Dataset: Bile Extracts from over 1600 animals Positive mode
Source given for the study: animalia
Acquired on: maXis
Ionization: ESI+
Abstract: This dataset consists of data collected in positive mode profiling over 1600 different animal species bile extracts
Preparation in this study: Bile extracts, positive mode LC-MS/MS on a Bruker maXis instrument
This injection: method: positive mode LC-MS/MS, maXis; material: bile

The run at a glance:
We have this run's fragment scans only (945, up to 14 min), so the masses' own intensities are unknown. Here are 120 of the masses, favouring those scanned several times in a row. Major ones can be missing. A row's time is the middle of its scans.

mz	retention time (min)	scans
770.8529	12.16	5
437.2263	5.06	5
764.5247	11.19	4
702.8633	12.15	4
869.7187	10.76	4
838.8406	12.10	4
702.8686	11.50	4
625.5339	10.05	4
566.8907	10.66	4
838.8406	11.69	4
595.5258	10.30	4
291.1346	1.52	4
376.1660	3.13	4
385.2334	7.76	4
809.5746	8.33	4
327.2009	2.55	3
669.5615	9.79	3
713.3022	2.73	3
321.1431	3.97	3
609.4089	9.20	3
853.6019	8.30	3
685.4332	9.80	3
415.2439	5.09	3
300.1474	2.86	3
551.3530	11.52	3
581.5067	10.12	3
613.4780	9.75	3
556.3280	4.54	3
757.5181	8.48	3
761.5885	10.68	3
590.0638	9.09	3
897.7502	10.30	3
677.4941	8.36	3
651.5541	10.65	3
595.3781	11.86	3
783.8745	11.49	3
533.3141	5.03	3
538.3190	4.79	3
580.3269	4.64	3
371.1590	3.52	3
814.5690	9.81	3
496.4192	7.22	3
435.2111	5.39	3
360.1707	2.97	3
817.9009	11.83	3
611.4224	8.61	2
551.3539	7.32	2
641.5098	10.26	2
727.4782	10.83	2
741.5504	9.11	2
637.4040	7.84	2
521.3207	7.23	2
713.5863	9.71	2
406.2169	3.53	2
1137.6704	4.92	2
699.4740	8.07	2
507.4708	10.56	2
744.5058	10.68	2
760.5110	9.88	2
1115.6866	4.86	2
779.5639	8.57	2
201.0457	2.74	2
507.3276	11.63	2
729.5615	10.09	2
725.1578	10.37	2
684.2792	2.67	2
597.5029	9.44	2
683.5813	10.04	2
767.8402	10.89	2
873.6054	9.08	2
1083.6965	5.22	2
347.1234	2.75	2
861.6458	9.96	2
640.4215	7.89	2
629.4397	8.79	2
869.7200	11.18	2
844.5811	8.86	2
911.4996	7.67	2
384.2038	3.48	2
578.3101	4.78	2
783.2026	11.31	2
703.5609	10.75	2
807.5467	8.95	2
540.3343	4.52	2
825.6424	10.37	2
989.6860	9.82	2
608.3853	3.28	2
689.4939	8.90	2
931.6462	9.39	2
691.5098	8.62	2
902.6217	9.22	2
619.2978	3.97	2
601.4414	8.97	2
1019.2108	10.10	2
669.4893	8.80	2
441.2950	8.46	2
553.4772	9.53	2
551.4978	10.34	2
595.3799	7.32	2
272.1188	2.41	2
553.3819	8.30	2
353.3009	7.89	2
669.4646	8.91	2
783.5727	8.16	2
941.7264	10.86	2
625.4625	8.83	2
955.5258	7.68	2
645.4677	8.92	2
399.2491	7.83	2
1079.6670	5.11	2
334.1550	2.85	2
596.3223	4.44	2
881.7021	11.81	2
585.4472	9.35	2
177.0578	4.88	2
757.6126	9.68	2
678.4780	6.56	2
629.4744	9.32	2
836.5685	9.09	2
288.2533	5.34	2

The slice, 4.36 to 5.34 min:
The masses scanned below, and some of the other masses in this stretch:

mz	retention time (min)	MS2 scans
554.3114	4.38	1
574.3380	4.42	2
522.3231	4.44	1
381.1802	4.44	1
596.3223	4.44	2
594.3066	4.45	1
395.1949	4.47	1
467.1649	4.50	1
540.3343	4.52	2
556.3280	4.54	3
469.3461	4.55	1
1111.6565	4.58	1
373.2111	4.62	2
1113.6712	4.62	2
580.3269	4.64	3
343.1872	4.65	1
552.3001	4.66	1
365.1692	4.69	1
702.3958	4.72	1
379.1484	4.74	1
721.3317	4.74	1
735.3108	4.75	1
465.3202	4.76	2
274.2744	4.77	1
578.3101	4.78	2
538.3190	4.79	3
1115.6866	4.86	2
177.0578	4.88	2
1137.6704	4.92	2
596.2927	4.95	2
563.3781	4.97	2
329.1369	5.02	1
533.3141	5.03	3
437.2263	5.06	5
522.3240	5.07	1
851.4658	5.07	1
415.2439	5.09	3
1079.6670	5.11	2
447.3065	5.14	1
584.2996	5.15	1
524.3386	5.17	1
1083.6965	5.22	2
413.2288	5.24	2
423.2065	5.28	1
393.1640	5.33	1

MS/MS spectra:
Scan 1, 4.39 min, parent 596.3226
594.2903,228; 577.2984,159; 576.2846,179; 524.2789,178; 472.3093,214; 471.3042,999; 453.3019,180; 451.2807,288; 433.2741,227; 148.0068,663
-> Ion formula probably C29H51NNaO8S+.
Peak formulas, by exact mass: m/z 148.0068 C4H6NO3S+; m/z 471.3042 C27H44NaO5+

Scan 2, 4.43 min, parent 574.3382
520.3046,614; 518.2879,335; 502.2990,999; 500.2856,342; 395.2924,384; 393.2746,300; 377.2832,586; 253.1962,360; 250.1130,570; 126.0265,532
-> Ion C29H52NO8S+, likely [M+H]+ of C29H51NO8S; structure open.
Peak formulas, by exact mass: m/z 393.2746 C27H37O2+; m/z 395.2924 C27H39O2+; m/z 502.2990 C29H44NO4S+

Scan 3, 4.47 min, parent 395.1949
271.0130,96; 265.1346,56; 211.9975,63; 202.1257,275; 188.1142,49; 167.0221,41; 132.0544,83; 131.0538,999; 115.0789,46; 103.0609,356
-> Ion formula probably C23H27N2O4+. A better scan would help confirm this. Much of the strong signal is not assigned to this ion.

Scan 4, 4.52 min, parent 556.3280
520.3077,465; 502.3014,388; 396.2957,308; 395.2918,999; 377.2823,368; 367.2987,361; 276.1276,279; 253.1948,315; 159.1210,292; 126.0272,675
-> Ion formula probably C29H50NO7S+.
Peak formulas, by exact mass: m/z 159.1210 C9H19S+; m/z 253.1948 C19H25+; m/z 276.1276 C12H22NO4S+; m/z 367.2987 C26H39O+; m/z 377.2823 C27H37O+; m/z 395.2918 C27H39O2+; m/z 502.3014 C29H44NO4S+ (3 H2O lost); m/z 520.3077 C29H46NO5S+ (2 H2O lost)

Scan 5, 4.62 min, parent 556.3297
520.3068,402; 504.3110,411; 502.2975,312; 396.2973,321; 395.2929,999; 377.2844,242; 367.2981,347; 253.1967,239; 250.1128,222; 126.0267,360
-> The ion is C29H50NO7S+. Likely class: Steroids and steroid derivatives.
Peak formulas, by exact mass: m/z 250.1128 C10H20NO4S+; m/z 367.2981 C26H39O+; m/z 395.2929 C27H39O2+; m/z 502.2975 C29H44NO4S+ (3 H2O lost); m/z 520.3068 C29H46NO5S+ (2 H2O lost)

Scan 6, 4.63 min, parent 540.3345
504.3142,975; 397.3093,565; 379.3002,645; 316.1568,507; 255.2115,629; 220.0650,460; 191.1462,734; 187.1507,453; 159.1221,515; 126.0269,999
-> Ion C29H50NO6S+, likely [M+H-H2O]+ of C29H51NO7S; structure open. A better scan would help confirm this.
Chance of each structure for C29H51NO7S [M+H-H2O]+: CC(CCCC(C)C1C(O)CC2C3C(O)CC4CC(O)CCC4(C)C3CCC21C)C(=O)NCCS(=O)(=O)O (in silico): 12%; CC(CCCC(C)C1CCC2C3C(O)CC4CC(O)CCC4(C)C3CC(O)C12C)C(=O)NCCS(=O)(=O)O: 4%; other: 84%
Peak formulas, by exact mass: m/z 187.1507 C11H23S+; m/z 191.1462 C10H23OS+; m/z 220.0650 C8H14NO4S+; m/z 316.1568 C15H26NO4S+; m/z 504.3142 C29H46NO4S+ (2 H2O lost)

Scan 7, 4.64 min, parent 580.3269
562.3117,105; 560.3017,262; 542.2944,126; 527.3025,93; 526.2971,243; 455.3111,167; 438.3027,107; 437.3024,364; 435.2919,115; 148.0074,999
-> Ion C29H51NNaO7S+, likely [M+Na]+ of C29H51NO7S; structure open.
Chance of each structure for C29H51NO7S [M+Na]+: CC(CCCC(C)C1CCC2C3C(O)CC4CC(O)CCC4(C)C3CC(O)C12C)C(=O)NCCS(=O)(=O)O: 16%; CC(CCCC(C)C1CCC2C3C(O)CC4CC(O)CC(O)C4(C)C3CCC12C)C(=O)NCCS(=O)(=O)O: 5%; other: 79%
Peak formulas, by exact mass: m/z 148.0074 C4H6NO3S+; m/z 455.3111 C27H44NaO4+; m/z 562.3117 C29H49NNaO6S+ (H2O lost)

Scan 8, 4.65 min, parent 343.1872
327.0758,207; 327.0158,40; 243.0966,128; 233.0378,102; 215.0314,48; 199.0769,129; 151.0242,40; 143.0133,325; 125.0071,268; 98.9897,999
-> The ion is C14H32O7P+. This ion alone may not settle the call. Much of the strong signal is not assigned to this ion.

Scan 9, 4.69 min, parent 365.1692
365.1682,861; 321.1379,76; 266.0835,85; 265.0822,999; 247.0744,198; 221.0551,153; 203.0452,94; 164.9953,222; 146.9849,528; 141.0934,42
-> Likely bis(2-butoxyethyl) 2-hydroxyethyl phosphate, CCCCOCCOP(=O)(OCCO)OCCOCCCC (C14H31O7P, [M+Na]+).
Chance of each structure for C14H31O7P [M+Na]+: bis(2-butoxyethyl) 2-hydroxyethyl phosphate, CCCCOCCOP(=O)(OCCO)OCCOCCCC: 74%; other: 26%
Peak formulas, by exact mass: m/z 146.9849 C4H4O4P+; m/z 203.0452 C6H13NaO4P+; m/z 221.0551 C6H15NaO5P+; m/z 265.0822 C8H19NaO6P+; m/z 365.1682 C14H31NaO7P+ (precursor)

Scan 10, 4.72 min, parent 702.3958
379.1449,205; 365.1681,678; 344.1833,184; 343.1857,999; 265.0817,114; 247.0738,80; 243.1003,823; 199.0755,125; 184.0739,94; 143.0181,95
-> Comes out with scan 9, and the two masses fit one molecule, C14H31O7P, as [M+Na]+ there and [2M+NH4]+ here. Tentatively bis(2-butoxyethyl) 2-hydroxyethyl phosphate, CCCCOCCOP(=O)(OCCO)OCCOCCCC (C14H31O7P, [2M+NH4]+). Likely class: Organic phosphoric acids and derivatives. This ion alone may not settle the call.
Peak formulas, by exact mass: m/z 199.0755 C13H11O2+; m/z 265.0817 C10H18O6P+; m/z 343.1857 C14H32O7P+

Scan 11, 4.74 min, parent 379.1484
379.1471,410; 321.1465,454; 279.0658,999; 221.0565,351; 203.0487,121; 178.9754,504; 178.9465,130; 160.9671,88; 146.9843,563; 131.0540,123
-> Ion C14H29NaO8P+, likely [M+Na]+ of C14H29O8P; structure open.
Chance of each structure for C14H29O8P [M+Na]+: CCCCOCCOP(=O)(OCCOCCCC)OCC(=O)O (in silico): 15%; 2-bis(hexylperoxy)phosphoryloxyacetic acid, CCCCCCOOP(=O)(OCC(=O)O)OOCCCCCC: 3%; other: 82%
Peak formulas, by exact mass: m/z 146.9843 C4H4O4P+; m/z 178.9754 C4H4O6P+; m/z 321.1465 C14H26O6P+; m/z 379.1471 C14H29NaO8P+ (precursor)

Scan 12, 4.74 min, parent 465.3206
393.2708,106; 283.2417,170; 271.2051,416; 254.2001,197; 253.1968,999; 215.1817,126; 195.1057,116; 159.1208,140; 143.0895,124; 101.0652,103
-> Ion formula probably C27H45O6+. A better scan would help confirm this.
Peak formulas, by exact mass: m/z 253.1968 C19H25+; m/z 271.2051 C19H27O+; m/z 283.2417 C21H31+

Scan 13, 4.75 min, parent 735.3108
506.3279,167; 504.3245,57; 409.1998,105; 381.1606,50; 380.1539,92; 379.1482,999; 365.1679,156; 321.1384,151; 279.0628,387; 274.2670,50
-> Comes out with scan 11, and the two masses fit one molecule, C14H29O8P, as [M+Na]+ there and [2M+Na]+ here. The ion is then C28H58NaO16P2+.

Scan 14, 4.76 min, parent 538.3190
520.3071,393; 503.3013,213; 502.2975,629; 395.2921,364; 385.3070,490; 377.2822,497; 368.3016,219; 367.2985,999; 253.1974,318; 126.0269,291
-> Ion C29H48NO6S+, likely [M+H]+ of C29H47NO6S; structure open. Likely class: Steroids and steroid derivatives.
Chance of each structure for C29H47NO6S [M+H]+: CC(CCCC(C)C1CCC2C3C(=O)CC4CC(=O)CCC4(C)C3CCC12C)C(=O)NCCS(=O)(=O)O (in silico): 11%; other: 89%
Peak formulas, by exact mass: m/z 253.1974 C16H29S+; m/z 367.2985 C26H39O+; m/z 377.2822 C27H37O+; m/z 385.3070 C26H41O2+; m/z 395.2921 C27H39O2+; m/z 502.2975 C29H44NO4S+ (2 H2O lost); m/z 520.3071 C29H46NO5S+ (H2O lost)

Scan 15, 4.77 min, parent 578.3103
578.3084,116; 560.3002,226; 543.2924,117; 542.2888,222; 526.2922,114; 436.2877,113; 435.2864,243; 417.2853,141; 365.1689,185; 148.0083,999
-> The ion is C29H49NNaO7S+. A better scan would help confirm this.

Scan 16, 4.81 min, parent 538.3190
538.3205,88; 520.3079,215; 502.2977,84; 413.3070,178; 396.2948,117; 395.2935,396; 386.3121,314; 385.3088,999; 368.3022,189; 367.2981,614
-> Ion C29H48NO6S+, likely [M+H]+ of C29H47NO6S; structure open.
Chance of each structure for C29H47NO6S [M+H]+: CC(CCCC(C)C1CCC2C3C(=O)CC4CC(=O)CCC4(C)C3CCC12C)C(=O)NCCS(=O)(=O)O (in silico): 11%; other: 89%
Peak formulas, by exact mass: m/z 367.2981 C26H39O+; m/z 385.3088 C26H41O2+; m/z 502.2977 C29H44NO4S+ (2 H2O lost); m/z 520.3079 C29H46NO5S+ (H2O lost); m/z 538.3205 C29H48NO6S+ (precursor)

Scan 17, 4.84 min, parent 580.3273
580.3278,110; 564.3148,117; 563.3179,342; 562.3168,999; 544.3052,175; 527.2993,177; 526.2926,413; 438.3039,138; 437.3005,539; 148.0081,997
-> Ion C29H51NNaO7S+, likely [M+Na]+ of C29H51NO7S; structure open.
Peak formulas, by exact mass: m/z 562.3168 C29H49NNaO6S+ (H2O lost); m/z 580.3278 C29H51NNaO7S+ (precursor)

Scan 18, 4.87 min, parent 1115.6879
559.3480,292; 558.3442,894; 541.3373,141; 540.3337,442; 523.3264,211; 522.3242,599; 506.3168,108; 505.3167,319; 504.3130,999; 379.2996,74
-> The ion is C58H103N2O14S2+. Much of the strong signal is not assigned to this ion.

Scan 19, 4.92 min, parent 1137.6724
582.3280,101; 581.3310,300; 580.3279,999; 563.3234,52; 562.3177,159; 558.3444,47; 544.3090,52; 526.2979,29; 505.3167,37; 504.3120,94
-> Ion formula probably C58H102N2NaO14S2+. Much of the strong signal is not assigned to this ion.

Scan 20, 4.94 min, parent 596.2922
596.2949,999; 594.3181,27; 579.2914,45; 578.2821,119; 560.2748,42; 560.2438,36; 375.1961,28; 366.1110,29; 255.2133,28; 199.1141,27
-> Losses from the precursor: H2O to 578.2821, 2 H2O to 560.2748.

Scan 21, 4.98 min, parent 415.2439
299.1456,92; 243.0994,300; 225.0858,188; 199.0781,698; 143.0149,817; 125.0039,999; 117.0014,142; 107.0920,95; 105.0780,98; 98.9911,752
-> Ion formula probably C18H40O8P+. A better scan would help confirm this. Much of the strong signal is not assigned to this ion.

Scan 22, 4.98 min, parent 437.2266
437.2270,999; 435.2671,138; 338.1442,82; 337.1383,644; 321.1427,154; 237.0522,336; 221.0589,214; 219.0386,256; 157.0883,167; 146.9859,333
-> Ion C18H39NaO8P+, likely [M+Na]+ of C18H39O8P; structure open.
Chance of each structure for C18H39O8P [M+Na]+: bis(2-butoxyethyl) 2-(4-hydroxybutoxy)ethyl phosphate, CCCCOCCOP(=O)(OCCOCCCC)OCCOCCCCO: 36%; bis(2-butoxyethyl) 2-(3-hydroxybutoxy)ethyl phosphate, CCCCOCCOP(=O)(OCCOCCCC)OCCOCCC(C)O: 25%; bis(2-butoxyethyl) 2-(2-hydroxybutoxy)ethyl phosphate, CCCCOCCOP(=O)(OCCOCCCC)OCCOCC(O)CC (in silico): 4%; other: 35%
Peak formulas, by exact mass: m/z 219.0386 C6H13NaO5P+; m/z 321.1427 C12H27NaO6P+; m/z 337.1383 C12H27NaO7P+; m/z 437.2270 C18H39NaO8P+ (precursor)

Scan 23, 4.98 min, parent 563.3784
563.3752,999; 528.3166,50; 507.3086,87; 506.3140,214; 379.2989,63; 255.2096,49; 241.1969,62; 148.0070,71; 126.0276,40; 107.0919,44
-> Unknown.

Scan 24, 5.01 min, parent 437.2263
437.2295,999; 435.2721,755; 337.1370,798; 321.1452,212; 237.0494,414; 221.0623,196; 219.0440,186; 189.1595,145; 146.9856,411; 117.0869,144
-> Likely bis(2-butoxyethyl) 2-(3-hydroxybutoxy)ethyl phosphate, CCCCOCCOP(=O)(OCCOCCCC)OCCOCCC(C)O or a close isomer (C18H39O8P, [M+Na]+).

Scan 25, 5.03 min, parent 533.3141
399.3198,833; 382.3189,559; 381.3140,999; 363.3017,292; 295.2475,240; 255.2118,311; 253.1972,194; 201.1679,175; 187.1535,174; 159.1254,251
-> The ion is C27H49O8S+. Much of the strong signal is not assigned to this ion.

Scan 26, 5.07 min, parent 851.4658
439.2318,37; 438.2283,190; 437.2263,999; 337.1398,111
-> Appears at about the same time as scan 24, and together they fit one molecule, C18H39O8P, as [M+Na]+ there and [2M+Na]+ here. The ion is then C36H78NaO16P2+.

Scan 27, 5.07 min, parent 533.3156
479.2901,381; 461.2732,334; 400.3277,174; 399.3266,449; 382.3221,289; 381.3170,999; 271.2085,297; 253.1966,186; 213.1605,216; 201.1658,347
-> Tentatively CC(CCCC(C)(O)COS(=O)(=O)O)C1CCC2C3C(O)CC4CC(O)CCC4(C)C3CC(O)C12C or a related isomer (C27H48O8S, [M+H]+). Likely class: Steroids and steroid derivatives.
Peak formulas, by exact mass: m/z 201.1658 C12H25S+; m/z 271.2085 C16H31OS+; m/z 381.3170 C24H45OS+; m/z 399.3266 C24H47O2S+; m/z 461.2732 C27H41O4S+

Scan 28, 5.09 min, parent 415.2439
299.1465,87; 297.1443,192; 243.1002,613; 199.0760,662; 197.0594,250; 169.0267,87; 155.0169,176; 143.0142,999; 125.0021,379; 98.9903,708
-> Appears at about the same time as scan 24, and the two masses fit one molecule, C18H39O8P, as [M+Na]+ there and [M+H]+ here. The ion is then C18H40O8P+.

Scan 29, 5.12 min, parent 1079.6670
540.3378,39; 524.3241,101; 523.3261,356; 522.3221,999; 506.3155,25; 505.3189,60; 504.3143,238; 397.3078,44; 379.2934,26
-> Ion formula probably C58H99N2O12S2+. This ion alone may not settle the call. Much of the strong signal is not assigned to this ion.

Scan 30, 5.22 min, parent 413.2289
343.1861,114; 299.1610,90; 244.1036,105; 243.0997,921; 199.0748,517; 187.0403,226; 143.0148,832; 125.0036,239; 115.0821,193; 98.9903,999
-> Ion formula probably C18H38O8P+. Much of the strong signal is not assigned to this ion.

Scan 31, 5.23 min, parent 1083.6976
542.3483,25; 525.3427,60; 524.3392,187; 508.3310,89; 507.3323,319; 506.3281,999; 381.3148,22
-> The ion is C58H103N2O12S2+.

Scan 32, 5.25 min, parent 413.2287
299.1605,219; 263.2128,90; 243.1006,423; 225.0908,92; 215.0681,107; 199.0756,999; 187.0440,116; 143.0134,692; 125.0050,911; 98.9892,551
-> Ion C18H38O8P+, likely [M+H]+ of C18H37O8P; structure open.
Chance of each structure for C18H37O8P [M+H]+: bis(2-butoxyethyl) 2-(4-oxobutoxy)ethyl phosphate, CCCCOCCOP(=O)(OCCOCCCC)OCCOCCCC=O: 31%; other: 69%
Peak formulas, by exact mass: m/z 199.0756 C13H11O2+; m/z 243.1006 C8H20O6P+; m/z 299.1605 C12H28O6P+

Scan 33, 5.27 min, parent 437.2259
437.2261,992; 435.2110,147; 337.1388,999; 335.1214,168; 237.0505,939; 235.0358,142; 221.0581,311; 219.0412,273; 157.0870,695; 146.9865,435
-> Ion C18H39NaO8P+, likely [M+Na]+ of C18H39O8P; structure open.
Chance of each structure for C18H39O8P [M+Na]+: bis(2-butoxyethyl) 2-(4-hydroxybutoxy)ethyl phosphate, CCCCOCCOP(=O)(OCCOCCCC)OCCOCCCCO: 36%; bis(2-butoxyethyl) 2-(3-hydroxybutoxy)ethyl phosphate, CCCCOCCOP(=O)(OCCOCCCC)OCCOCCC(C)O: 25%; bis(2-butoxyethyl) 2-(2-hydroxybutoxy)ethyl phosphate, CCCCOCCOP(=O)(OCCOCCCC)OCCOCC(O)CC (in silico): 4%; other: 35%
Peak formulas, by exact mass: m/z 157.0870 C8H13O3+; m/z 335.1214 C12H25NaO7P+; m/z 337.1388 C12H27NaO7P+; m/z 437.2261 C18H39NaO8P+ (precursor)

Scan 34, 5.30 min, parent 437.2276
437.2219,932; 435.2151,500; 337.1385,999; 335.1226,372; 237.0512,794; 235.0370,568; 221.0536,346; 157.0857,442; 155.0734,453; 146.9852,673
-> No annotation.

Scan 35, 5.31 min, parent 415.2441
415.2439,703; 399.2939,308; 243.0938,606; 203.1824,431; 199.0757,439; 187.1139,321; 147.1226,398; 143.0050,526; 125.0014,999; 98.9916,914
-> This mass peaks at the same time as that of scan 24, and the two masses fit one molecule, C18H39O8P, as [M+Na]+ there and [M+H]+ here. The ion is then C18H40O8P+.

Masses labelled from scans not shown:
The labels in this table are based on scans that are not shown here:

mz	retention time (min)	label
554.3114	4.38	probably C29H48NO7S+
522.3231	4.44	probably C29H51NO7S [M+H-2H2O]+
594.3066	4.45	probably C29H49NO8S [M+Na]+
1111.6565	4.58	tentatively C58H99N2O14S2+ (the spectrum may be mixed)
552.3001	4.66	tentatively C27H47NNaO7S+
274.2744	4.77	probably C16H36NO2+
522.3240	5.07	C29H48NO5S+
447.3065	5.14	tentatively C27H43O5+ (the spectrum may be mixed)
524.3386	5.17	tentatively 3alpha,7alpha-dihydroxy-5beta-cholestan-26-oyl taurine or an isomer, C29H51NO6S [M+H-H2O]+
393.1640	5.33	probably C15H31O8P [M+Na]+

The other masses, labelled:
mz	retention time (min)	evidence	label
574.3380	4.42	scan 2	probably C29H51NO8S [M+H]+
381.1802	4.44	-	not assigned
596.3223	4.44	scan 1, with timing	probably [M+Na]+ of the molecule that gives 574.3380 (C29H51NO8S)
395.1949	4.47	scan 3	tentatively C23H27N2O4+ (the spectrum may be mixed)
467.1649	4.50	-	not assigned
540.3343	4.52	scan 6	probably C29H51NO7S [M+H-H2O]+
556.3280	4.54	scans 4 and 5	tentatively C29H50NO7S+
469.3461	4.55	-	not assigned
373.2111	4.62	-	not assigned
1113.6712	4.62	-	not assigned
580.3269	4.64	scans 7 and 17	probably C29H51NO7S [M+Na]+
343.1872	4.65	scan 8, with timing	probably [M+H]+ of the molecule that gives 365.1692 (likely bis(2-butoxyethyl) 2-hydroxyethyl phosphate), usually a lab contaminant
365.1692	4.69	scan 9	likely bis(2-butoxyethyl) 2-hydroxyethyl phosphate, C14H31O7P [M+Na]+, usually a lab contaminant
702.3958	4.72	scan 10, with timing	probably [2M+NH4]+ of the molecule that gives 365.1692 (likely bis(2-butoxyethyl) 2-hydroxyethyl phosphate), usually a lab contaminant
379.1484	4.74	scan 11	probably C14H29O8P [M+Na]+
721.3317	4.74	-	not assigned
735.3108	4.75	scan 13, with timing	probably [2M+Na]+ of the molecule that gives 379.1484 (C14H29O8P)
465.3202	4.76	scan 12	tentatively C27H45O6+
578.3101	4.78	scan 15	probably C29H49NNaO7S+
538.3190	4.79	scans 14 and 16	probably C29H47NO6S [M+H]+
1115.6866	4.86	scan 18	probably C58H103N2O14S2+ (the spectrum may be mixed)
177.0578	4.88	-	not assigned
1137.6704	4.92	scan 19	tentatively C58H102N2NaO14S2+ (the spectrum may be mixed)
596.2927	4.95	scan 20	not assigned
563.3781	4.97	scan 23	not assigned
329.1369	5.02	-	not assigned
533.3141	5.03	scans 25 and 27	tentatively CC(CCCC(C)(O)COS(=O)(=O)O)C1CCC2C3C(O)CC4CC(O)CCC4(C)C3CC(O)C12C or an isomer, C27H48O8S [M+H]+
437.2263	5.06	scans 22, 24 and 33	likely bis(2-butoxyethyl) 2-(3-hydroxybutoxy)ethyl phosphate or an isomer, C18H39O8P [M+Na]+, usually a lab contaminant
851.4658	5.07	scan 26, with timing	probably [2M+Na]+ of the molecule that gives 437.2263 (C18H39O8P), usually a lab contaminant
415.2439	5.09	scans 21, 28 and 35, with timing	probably [M+H]+ of the molecule that gives 437.2263 (C18H39O8P), usually a lab contaminant
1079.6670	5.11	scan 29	tentatively C58H99N2O12S2+ (the spectrum may be mixed)
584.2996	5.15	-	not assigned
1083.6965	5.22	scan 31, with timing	probably [2M+H]+ of the molecule that gives 524.3386 (C29H51NO6S)
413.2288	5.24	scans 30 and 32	probably C18H37O8P [M+H]+
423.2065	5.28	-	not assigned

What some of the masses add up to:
- At 4.42 min, 2 masses probably come from one molecule, C29H51NO8S: 574.3380 [M+H]+ and 596.3223 [M+Na]+.
- At 4.69 min, 3 masses probably come from one molecule, likely bis(2-butoxyethyl) 2-hydroxyethyl phosphate (C14H31O7P), usually a lab contaminant: 365.1692 [M+Na]+, 343.1872 [M+H]+ and 702.3958 [2M+NH4]+.
- At 4.74 min, 2 masses probably come from one molecule, C14H29O8P: 379.1484 [M+Na]+ and 735.3108 [2M+Na]+.
- At 5.06 min, 3 masses probably come from one molecule, likely bis(2-butoxyethyl) 2-(3-hydroxybutoxy)ethyl phosphate or an isomer (C18H39O8P), usually a lab contaminant: 437.2263 [M+Na]+, 415.2439 [M+H]+ and 851.4658 [2M+Na]+.
- At 5.17 min, 2 masses probably come from one molecule, tentatively 3alpha,7alpha-dihydroxy-5beta-cholestan-26-oyl taurine or an isomer (C29H51NO6S): 524.3386 [M+H-H2O]+ and 1083.6965 [2M+H]+.